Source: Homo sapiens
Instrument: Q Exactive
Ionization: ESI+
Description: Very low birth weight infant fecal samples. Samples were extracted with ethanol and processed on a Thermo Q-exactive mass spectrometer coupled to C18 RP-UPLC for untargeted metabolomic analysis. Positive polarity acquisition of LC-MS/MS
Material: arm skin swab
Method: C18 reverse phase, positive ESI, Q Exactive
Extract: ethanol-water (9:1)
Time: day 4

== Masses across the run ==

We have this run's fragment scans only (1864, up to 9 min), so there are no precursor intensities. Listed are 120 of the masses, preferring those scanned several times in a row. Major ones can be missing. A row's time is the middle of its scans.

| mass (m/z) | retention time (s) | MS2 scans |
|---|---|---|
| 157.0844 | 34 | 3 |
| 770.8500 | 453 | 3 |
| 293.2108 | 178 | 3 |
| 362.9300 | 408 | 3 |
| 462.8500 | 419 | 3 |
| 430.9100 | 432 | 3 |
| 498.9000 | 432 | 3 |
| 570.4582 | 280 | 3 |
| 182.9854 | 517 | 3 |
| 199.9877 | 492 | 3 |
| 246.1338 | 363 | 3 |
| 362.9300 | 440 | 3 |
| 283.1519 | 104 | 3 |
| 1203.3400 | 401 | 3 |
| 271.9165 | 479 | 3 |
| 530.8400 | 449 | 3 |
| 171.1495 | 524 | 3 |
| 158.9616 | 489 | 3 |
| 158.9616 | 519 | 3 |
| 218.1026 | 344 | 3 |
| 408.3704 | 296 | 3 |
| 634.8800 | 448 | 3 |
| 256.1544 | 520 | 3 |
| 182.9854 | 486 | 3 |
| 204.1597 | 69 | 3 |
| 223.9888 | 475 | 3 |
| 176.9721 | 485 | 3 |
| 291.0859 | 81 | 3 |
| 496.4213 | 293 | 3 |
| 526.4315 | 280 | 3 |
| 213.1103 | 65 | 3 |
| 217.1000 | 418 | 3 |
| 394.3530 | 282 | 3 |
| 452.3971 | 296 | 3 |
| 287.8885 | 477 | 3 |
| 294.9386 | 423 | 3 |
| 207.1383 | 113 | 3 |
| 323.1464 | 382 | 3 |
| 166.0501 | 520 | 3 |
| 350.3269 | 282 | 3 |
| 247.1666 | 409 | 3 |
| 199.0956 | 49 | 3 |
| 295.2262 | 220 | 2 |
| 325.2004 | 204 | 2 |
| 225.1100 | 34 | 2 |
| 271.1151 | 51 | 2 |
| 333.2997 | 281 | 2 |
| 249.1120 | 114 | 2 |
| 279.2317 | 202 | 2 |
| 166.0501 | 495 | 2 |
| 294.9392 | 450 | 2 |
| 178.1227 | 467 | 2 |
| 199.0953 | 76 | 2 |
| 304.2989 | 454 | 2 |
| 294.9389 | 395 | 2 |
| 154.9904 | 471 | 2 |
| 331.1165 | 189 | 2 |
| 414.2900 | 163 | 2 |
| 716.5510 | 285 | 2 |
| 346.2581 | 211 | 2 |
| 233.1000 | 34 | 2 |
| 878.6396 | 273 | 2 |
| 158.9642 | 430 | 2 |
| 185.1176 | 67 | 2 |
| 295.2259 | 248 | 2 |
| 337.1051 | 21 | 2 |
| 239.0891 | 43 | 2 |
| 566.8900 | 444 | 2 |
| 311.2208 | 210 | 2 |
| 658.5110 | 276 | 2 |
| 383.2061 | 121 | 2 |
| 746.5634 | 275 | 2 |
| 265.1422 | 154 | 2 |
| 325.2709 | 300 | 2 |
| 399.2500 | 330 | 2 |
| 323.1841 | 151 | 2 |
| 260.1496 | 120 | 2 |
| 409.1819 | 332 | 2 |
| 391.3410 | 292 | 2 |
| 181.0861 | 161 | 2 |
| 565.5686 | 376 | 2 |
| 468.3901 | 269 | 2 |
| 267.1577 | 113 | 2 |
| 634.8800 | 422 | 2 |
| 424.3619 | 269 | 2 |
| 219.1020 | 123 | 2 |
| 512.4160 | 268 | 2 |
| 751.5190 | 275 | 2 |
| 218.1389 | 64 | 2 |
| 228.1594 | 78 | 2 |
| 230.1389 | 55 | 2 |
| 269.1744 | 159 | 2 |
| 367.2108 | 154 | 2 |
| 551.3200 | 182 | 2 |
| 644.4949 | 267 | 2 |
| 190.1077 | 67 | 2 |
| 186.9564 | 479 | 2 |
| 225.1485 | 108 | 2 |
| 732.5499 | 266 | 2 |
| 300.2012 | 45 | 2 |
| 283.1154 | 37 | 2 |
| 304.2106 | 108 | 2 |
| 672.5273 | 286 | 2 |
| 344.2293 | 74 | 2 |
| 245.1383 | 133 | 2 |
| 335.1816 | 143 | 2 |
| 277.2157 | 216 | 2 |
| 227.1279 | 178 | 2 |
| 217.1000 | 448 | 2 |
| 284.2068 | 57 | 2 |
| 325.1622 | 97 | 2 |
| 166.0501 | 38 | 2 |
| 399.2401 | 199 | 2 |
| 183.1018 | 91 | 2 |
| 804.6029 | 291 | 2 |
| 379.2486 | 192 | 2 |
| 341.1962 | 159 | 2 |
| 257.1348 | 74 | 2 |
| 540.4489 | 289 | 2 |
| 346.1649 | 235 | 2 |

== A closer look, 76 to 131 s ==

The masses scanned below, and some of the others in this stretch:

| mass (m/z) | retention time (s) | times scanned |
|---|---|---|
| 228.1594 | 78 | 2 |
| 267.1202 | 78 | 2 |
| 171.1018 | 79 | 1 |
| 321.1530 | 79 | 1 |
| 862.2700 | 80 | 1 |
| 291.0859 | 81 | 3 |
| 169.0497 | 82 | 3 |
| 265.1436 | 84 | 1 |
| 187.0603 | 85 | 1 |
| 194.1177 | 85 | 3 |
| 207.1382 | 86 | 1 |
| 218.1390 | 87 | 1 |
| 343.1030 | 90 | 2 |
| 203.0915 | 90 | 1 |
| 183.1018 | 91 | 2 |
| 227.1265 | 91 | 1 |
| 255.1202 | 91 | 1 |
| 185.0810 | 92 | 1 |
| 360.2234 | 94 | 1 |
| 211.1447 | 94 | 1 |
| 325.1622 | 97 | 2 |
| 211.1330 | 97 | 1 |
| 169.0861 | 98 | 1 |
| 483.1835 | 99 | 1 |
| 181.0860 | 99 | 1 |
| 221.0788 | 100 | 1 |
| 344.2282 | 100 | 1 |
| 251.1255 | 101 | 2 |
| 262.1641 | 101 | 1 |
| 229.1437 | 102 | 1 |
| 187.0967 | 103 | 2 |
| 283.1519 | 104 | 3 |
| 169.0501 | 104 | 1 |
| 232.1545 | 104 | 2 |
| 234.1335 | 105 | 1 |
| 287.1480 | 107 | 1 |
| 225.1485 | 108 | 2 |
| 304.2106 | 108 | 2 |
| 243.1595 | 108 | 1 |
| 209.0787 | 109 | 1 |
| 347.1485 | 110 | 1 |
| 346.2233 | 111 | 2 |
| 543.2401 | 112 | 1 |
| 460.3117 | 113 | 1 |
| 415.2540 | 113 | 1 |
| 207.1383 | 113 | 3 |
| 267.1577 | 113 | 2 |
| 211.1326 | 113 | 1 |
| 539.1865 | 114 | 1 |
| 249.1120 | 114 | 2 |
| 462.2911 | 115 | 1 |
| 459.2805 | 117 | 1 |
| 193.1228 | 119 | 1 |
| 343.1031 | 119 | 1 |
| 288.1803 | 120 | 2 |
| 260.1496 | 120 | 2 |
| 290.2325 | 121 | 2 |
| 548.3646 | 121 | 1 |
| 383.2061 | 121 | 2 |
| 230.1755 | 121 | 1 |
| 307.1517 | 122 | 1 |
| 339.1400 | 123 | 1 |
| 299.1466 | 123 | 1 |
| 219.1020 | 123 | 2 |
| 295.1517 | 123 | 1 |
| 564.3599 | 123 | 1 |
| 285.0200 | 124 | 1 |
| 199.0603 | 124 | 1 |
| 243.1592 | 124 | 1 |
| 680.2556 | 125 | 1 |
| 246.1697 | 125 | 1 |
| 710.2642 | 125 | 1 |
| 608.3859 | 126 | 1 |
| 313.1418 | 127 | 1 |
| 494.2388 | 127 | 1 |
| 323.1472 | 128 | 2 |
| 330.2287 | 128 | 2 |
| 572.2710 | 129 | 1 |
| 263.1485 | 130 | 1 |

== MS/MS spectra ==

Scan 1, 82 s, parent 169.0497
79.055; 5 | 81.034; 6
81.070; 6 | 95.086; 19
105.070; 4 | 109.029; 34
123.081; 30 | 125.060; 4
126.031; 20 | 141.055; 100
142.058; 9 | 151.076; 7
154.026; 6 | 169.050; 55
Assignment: Assigned product ions: 141.055 C7H9O3+, 125.060 C7H9O2+, 109.029 C6H5O2+, 81.070 C6H9+, 81.034 C5H5O+, 79.055 C6H7+. Ion C8H9O4+, likely [M+H]+ of C8H8O4; structure open.
Candidates for C8H8O4 [M+H]+, with the chance of each:
  2,6-Dimethoxyquinone, COC1=CC(=O)C=C(OC)C1=O: 0.18
  2,5-Dimethoxy-1,4-benzoquinone, COC1=CC(=O)C(OC)=CC1=O: 0.14
  4,5-dimethoxycyclohexa-3,5-diene-1,2-dione, COC1=CC(=O)C(=O)C=C1OC: 0.05
  3,5-dimethoxycyclohexa-3,5-diene-1,2-dione, COC1=CC(=O)C(=O)C(OC)=C1: 0.04
  none of these: 0.59

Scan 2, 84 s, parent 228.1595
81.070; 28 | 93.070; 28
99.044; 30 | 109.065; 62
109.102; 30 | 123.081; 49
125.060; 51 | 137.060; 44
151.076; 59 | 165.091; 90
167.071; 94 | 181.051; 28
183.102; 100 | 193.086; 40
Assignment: Ion C12H22NO3+, likely [M+NH4]+ of C12H18O3; structure open.

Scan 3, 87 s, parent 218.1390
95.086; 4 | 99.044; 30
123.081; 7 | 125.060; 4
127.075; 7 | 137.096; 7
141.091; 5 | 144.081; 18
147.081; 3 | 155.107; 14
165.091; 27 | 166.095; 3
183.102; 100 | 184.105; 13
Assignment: Fragment formulas: 183.102 C10H15O3+, 99.044 C5H7O2+. Ion C10H20NO4+, likely [M+NH4]+ of C10H16O4; structure open.
Candidates for C10H16O4 [M+NH4]+, with the chance of each:
  6,9-dioxo-decanoic acid, CC(=O)CCC(=O)CCCCC(=O)O: 0.18
  none of these: 0.82

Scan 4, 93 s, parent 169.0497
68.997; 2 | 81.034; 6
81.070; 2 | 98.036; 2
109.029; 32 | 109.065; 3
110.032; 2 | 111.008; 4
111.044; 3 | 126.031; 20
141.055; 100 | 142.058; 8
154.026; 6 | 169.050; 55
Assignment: Fragment formulas: 141.055 C7H9O3+, 109.029 C6H5O2+. Ion formula C8H9O4+; adduct and structure open.

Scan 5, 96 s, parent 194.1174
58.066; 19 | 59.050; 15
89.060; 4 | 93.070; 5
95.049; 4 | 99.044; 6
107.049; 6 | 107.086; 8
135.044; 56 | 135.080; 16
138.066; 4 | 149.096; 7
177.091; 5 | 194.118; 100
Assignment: Peaks explained: 135.080 C9H11O+, 135.044 C8H7O2+, 59.050 C3H7O+. Ion formula C11H16NO2+; adduct and structure open.

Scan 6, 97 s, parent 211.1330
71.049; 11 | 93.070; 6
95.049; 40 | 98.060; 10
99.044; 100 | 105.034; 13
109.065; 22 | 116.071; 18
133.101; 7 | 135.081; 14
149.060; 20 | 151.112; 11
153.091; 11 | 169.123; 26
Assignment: Assigned ions: 99.044 C5H7O2+, 95.049 C6H7O+. Ion formula C12H19O3+; adduct and structure open.

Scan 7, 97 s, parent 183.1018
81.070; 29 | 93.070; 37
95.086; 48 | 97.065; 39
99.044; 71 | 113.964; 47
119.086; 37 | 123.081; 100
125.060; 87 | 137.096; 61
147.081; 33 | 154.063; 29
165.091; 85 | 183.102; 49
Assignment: Elutes with scan 3, and the two masses fit one molecule, C10H16O4, as [M+NH4]+ there and [M+H-H2O]+ here. So this ion is probably C10H15O3+.

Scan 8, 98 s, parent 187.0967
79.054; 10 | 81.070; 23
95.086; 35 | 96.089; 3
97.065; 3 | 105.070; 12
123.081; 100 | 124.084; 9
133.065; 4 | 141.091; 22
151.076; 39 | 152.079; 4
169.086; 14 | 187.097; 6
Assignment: Ion formula C9H15O4+; adduct and structure open.

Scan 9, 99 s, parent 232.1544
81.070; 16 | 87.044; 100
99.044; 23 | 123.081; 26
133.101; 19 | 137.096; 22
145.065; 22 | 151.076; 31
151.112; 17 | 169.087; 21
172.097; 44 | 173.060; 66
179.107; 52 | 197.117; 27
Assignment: Peaks explained: 197.117 C11H17O3+, 179.107 C11H15O2+, 172.097 C8H14NO3+, 151.076 C9H11O2+, 123.081 C8H11O+, 87.044 C4H7O2+. Ion formula C11H22NO4+; adduct and structure open.

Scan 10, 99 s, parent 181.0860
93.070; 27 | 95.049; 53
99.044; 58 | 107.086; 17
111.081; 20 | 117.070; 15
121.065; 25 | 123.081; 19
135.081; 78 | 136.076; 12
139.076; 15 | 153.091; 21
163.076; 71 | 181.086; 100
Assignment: Fragment formulas: 163.076 C10H11O2+, 135.081 C9H11O+, 99.044 C5H7O2+, 95.049 C6H7O+. Ion formula C10H13O3+; adduct and structure open.

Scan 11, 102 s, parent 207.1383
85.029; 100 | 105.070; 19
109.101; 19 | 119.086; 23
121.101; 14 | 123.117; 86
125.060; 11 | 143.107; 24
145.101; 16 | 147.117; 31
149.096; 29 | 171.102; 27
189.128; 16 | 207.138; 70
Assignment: Fragments: 147.117 C11H15+, 123.117 C9H15+, 85.029 C4H5O2+. Ion formula C13H19O2+; adduct and structure open.

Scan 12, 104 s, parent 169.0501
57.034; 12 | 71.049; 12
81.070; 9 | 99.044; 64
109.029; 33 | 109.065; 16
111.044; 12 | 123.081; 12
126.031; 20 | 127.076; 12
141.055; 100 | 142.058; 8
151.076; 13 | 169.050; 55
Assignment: Ion C8H9O4+, likely [M+H]+ of C8H8O4; structure open.
Candidates for C8H8O4 [M+H]+, with the chance of each:
  2,6-Dimethoxyquinone, COC1=CC(=O)C=C(OC)C1=O: 0.18
  2,5-Dimethoxy-1,4-benzoquinone, COC1=CC(=O)C(OC)=CC1=O: 0.14
  4,5-dimethoxycyclohexa-3,5-diene-1,2-dione, COC1=CC(=O)C(=O)C=C1OC: 0.05
  3,5-dimethoxycyclohexa-3,5-diene-1,2-dione, COC1=CC(=O)C(=O)C(OC)=C1: 0.04
  none of these: 0.59

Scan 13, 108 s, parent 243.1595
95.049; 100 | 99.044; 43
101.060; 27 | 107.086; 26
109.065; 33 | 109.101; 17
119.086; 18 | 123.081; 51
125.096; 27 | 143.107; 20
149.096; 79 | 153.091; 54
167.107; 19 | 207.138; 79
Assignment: Fragment formulas: 207.138 C13H19O2+, 153.091 C9H13O2+, 149.096 C10H13O+, 123.081 C8H11O+, 99.044 C5H7O2+, 95.049 C6H7O+. Ion formula C13H23O4+; adduct and structure open.

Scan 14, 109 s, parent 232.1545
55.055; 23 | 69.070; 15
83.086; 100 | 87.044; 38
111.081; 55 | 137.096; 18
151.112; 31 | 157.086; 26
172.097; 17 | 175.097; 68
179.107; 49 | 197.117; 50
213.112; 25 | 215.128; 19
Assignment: Assigned ions: 197.117 C11H17O3+, 175.097 C8H15O4+, 111.081 C7H11O+, 83.086 C6H11+. Ion formula C11H22NO4+; adduct and structure open.

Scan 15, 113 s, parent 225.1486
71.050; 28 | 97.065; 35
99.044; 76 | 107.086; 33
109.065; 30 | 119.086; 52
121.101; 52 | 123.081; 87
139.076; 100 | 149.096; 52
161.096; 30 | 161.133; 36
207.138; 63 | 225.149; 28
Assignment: Ion formula C13H21O3+; adduct and structure open.

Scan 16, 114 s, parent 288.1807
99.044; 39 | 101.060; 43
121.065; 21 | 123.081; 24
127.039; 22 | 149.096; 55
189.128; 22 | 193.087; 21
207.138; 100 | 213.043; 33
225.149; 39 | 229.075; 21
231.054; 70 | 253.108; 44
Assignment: Ion C14H26NO5+, likely [M+NH4]+ of C14H22O5; structure open.

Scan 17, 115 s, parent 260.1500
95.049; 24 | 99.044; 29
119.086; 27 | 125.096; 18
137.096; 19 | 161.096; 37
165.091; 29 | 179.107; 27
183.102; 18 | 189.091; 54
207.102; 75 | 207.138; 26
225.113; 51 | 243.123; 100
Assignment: Fragments: 243.123 C12H19O5+, 225.113 C12H17O4+, 207.102 C12H15O3+, 189.091 C12H13O2+, 165.091 C10H13O2+, 161.096 C11H13O+. Ion C12H22NO5+, likely [M+NH4]+ of C12H18O5; structure open.

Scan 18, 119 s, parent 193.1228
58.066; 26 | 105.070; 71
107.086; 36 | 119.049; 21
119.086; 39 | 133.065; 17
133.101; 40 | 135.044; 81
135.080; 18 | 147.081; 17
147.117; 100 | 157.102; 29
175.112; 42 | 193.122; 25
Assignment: Assigned ions: 175.112 C12H15O+, 147.117 C11H15+, 135.044 C8H7O2+, 105.070 C8H9+. Ion formula C12H17O2+; adduct and structure open.

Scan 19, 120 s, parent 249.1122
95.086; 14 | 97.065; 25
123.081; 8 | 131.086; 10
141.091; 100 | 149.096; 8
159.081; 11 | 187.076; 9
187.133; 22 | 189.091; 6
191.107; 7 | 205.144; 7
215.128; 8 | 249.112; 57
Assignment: Fragments: 187.076 C12H11O2+, 159.081 C11H11O+, 141.091 C8H13O2+, 131.086 C10H11+, 97.065 C6H9O+, 95.086 C7H11+. Ion formula C14H17O4+; adduct and structure open.

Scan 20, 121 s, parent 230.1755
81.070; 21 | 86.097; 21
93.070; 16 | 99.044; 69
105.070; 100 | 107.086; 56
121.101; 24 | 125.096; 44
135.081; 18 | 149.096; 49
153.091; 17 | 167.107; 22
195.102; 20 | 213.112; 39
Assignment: Fragment formulas: 149.096 C10H13O+, 125.096 C8H13O+, 121.101 C9H13+, 107.086 C8H11+, 105.070 C8H9+, 99.044 C5H7O2+. Ion formula C12H24NO3+; adduct and structure open.

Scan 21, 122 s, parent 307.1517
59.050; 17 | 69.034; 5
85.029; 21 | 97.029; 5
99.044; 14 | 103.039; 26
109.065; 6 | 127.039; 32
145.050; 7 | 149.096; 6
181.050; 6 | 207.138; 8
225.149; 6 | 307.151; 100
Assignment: Peaks explained: 127.039 C6H7O3+, 103.039 C4H7O3+. Ion C15H24NaO5+, likely [M+Na]+ of C15H24O5; structure open.

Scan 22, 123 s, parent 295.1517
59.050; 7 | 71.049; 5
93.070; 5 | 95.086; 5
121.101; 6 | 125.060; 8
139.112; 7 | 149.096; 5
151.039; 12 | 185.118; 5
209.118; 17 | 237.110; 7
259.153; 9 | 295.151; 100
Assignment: Ion formula C14H24NaO5+; adduct and structure open. Another ion of the same compound would help confirm this.

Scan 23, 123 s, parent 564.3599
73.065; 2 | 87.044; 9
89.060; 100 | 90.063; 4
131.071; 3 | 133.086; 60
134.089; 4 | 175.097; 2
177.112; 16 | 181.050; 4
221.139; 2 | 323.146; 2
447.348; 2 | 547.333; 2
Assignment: Assigned ions: 133.086 C6H13O3+, 89.060 C4H9O2+. dodecaethylene glycol, C24H50O13, [M+NH4]+, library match (level 2). SMILES OCCOCCOCCOCCOCCOCCOCCOCCOCCOCCOCCOCCO. Class: Organooxygen compounds.

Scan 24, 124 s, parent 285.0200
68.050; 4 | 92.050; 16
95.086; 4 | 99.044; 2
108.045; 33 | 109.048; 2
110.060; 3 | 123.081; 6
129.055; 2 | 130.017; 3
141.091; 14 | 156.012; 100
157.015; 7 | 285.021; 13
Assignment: Peaks explained: 156.012 C6H6NO2S+, 108.045 C6H6NO+, 92.050 C6H6N+, 68.050 C4H6N+. Level 2: Sulfachloropyridazine | C10H9ClN4O2S | [M+H]+ | O=S(=O)(Nc1ccc(Cl)nn1)c1ccc(N)cc1 The spectrum does not separate it from Sulfaclozine (Nc1ccc(S(=O)(=O)Nc2cncc(Cl)n2)cc1).

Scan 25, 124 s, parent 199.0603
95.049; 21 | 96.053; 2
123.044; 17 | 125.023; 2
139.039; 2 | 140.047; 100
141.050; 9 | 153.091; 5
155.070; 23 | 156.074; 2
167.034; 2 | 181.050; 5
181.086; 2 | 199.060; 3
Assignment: Neutral losses: H2O (water) to 181.050, CH4O (methanol) to 167.034, CO2 (carbon dioxide) to 155.070. [M+H]+, C9H10O5, COc1cc(C(=O)O)cc(OC)c1O, Syringic acid [level 2]

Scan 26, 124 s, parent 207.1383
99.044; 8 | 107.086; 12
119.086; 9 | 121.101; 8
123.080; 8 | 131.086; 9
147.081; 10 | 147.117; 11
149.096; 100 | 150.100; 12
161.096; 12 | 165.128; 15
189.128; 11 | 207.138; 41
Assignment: Assigned product ions: 189.128 C13H17O+, 165.128 C11H17O+, 161.096 C11H13O+, 149.096 C10H13O+, 147.117 C11H15+, 107.086 C8H11+. Ion formula C13H19O2+; adduct and structure open.

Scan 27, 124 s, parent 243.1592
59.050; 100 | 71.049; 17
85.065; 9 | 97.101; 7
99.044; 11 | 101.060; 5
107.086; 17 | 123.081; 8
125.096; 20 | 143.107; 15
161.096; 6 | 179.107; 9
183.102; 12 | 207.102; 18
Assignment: Fragments: 183.102 C10H15O3+, 143.107 C8H15O2+, 125.096 C8H13O+, 107.086 C8H11+, 71.049 C4H7O+, 59.050 C3H7O+. Ion formula C13H23O4+; adduct and structure open.

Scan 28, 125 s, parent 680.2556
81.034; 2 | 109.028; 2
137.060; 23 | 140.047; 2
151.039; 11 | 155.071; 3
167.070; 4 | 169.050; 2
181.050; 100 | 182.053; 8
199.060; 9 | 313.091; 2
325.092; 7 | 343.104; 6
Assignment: Assigned ions: 181.050 C9H9O4+, 137.060 C8H9O2+. Ion C32H42NO15+, likely [M+NH4]+ of C32H38O15; structure open.

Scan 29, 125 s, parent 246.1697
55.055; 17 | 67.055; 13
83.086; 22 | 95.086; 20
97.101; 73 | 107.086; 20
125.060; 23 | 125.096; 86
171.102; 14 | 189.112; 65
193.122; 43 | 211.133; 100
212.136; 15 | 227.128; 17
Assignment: Fragment formulas: 211.133 C12H19O3+, 189.112 C9H17O4+, 125.096 C8H13O+, 97.101 C7H13+. Ion C12H24NO4+, likely [M+NH4]+ of C12H20O4; structure open.

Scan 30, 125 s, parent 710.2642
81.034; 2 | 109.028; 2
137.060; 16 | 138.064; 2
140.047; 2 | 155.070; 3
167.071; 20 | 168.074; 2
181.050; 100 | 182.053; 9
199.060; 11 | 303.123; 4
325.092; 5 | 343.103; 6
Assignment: Peaks explained: 181.050 C9H9O4+, 167.071 C9H11O3+. Ion C33H44NO16+, likely [M+NH4]+ of C33H40O16; structure open. Class: Tannins.

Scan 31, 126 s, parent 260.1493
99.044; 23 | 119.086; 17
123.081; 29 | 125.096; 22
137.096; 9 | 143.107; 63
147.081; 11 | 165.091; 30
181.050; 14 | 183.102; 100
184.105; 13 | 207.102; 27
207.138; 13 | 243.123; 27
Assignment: Peaks explained: 243.123 C12H19O5+, 207.102 C12H15O3+, 183.102 C10H15O3+, 165.091 C10H13O2+, 143.107 C8H15O2+, 123.081 C8H11O+. Ion C12H22NO5+, likely [M+NH4]+ of C12H18O5; structure open.
Candidates for C12H18O5 [M+NH4]+, with the chance of each:
  [(5R,10S)-10-methyl-2,7-dioxooxecan-5-yl] acetate, CC(=O)OC1CCC(=O)OC(C)CCC(=O)C1: 0.13
  none of these: 0.87

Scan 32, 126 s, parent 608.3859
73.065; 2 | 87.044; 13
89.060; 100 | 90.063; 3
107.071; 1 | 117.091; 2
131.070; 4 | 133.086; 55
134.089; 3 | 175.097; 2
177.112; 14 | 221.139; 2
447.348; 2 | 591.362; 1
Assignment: Assigned product ions: 177.112 C8H17O4+, 133.086 C6H13O3+, 89.060 C4H9O2+. Level 3: C26H54O14 | [M+NH4]+ | HO-PEG13-OH or isomer | OCCOCCOCCOCCOCCOCCOCCOCCOCCOCCOCCOCCOCCO

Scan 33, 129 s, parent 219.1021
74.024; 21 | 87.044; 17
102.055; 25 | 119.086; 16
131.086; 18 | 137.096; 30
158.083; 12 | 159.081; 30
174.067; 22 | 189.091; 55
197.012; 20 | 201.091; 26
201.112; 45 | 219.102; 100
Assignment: Assigned ions: 189.091 C12H13O2+, 159.081 C11H11O+, 137.096 C9H13O+. Ion formula C13H15O3+; adduct and structure open.

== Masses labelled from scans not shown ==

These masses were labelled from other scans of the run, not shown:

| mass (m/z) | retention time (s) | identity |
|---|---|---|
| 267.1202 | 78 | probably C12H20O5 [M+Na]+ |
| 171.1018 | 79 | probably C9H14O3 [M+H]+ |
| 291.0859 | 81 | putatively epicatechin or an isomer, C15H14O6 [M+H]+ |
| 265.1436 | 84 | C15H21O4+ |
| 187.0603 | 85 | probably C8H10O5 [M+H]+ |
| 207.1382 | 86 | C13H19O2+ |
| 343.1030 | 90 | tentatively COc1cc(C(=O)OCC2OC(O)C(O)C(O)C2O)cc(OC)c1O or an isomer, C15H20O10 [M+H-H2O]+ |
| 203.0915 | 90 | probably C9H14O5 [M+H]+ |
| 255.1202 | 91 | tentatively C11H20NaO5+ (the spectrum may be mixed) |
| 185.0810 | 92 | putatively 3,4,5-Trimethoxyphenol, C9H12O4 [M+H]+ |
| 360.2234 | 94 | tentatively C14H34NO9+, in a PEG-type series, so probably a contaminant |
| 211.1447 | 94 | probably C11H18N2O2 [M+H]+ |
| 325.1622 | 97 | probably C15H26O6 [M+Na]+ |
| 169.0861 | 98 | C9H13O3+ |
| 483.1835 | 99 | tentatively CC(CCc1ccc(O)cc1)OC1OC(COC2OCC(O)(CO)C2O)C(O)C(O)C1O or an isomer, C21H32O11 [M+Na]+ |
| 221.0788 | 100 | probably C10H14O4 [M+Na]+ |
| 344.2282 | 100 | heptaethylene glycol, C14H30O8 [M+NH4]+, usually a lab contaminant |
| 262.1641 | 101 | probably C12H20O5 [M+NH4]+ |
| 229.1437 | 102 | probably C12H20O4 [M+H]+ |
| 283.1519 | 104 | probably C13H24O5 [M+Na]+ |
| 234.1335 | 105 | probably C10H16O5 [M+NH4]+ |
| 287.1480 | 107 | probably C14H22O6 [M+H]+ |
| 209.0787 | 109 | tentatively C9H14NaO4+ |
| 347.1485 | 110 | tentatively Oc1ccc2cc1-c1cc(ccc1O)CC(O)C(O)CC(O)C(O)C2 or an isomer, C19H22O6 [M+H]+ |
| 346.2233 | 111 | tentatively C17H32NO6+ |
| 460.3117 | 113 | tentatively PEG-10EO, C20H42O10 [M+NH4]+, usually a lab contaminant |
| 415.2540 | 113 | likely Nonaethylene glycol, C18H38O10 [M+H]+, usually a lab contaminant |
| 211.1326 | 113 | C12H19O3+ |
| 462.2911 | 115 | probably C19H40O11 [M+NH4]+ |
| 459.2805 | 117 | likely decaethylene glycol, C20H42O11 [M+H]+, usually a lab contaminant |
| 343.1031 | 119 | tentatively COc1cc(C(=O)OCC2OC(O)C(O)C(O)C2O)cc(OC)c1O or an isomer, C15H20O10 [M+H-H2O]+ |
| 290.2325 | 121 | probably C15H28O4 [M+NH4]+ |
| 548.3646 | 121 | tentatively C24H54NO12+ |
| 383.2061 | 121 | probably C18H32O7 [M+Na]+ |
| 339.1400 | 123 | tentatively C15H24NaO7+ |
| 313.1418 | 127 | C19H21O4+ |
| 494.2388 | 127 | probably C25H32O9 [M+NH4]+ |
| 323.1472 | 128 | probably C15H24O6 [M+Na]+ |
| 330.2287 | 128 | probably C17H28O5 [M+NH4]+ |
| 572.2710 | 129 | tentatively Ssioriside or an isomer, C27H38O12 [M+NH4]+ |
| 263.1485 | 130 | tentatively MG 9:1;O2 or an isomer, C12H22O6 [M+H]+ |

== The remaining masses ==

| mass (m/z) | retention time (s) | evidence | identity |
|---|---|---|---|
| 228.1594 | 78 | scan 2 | probably C12H18O3 [M+NH4]+ |
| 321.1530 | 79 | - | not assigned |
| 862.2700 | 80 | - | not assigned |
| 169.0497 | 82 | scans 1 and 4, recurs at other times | probably C8H8O4 [M+H]+ (perhaps background, or a peak's tail) |
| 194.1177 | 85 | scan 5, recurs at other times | C11H16NO2+ (perhaps background, or a peak's tail) |
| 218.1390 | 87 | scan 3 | probably C10H16O4 [M+NH4]+ |
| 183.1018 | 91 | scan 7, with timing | probably [M+H-H2O]+ of the molecule that gives 218.1390 (C10H16O4) |
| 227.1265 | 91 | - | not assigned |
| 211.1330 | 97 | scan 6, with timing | probably [M+H-H2O]+ of the molecule that gives 229.1437 (C12H20O4) |
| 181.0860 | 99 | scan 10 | C10H13O3+ |
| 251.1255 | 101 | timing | probably [M+Na]+ of the molecule that gives 229.1437 (C12H20O4) |
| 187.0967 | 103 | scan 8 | C9H15O4+ |
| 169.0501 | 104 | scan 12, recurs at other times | probably C8H8O4 [M+H]+ (perhaps background, or a peak's tail) |
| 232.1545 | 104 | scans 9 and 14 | C11H22NO4+ |
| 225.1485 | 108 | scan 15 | C13H21O3+ |
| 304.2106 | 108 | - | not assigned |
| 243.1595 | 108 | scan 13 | C13H23O4+ |
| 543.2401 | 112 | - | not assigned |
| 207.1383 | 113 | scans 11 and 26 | C13H19O2+ |
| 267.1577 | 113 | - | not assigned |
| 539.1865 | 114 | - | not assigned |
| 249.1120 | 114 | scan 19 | C14H17O4+ |
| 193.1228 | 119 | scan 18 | C12H17O2+ |
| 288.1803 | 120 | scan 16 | probably C14H22O5 [M+NH4]+ |
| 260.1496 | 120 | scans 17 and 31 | probably C12H18O5 [M+NH4]+ |
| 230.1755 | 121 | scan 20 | C12H24NO3+ |
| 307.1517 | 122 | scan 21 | probably C15H24O5 [M+Na]+ |
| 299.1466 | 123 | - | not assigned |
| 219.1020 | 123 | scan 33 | C13H15O3+ |
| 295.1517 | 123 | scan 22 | probably C14H24NaO5+ |
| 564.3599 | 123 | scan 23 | putatively dodecaethylene glycol, C24H50O13 [M+NH4]+, usually a lab contaminant |
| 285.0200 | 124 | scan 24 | putatively Sulfachloropyridazine or an isomer, C10H9ClN4O2S [M+H]+, often an added standard |
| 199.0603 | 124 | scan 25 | putatively Syringic acid, C9H10O5 [M+H]+ |
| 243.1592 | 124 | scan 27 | C13H23O4+ |
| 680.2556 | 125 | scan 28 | probably C32H38O15 [M+NH4]+ |
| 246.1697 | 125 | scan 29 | probably C12H20O4 [M+NH4]+ |
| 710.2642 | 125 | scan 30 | probably C33H40O16 [M+NH4]+ |
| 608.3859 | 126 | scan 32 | tentatively HO-PEG13-OH or an isomer, C26H54O14 [M+NH4]+, usually a lab contaminant |

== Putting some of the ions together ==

- At 87 s, 2 masses probably come from one molecule, C10H16O4: 218.1390 [M+NH4]+ and 183.1018 [M+H-H2O]+.
- At 102 s, 3 masses probably come from one molecule, C12H20O4: 229.1437 [M+H]+, 251.1255 [M+Na]+ and 211.1330 [M+H-H2O]+.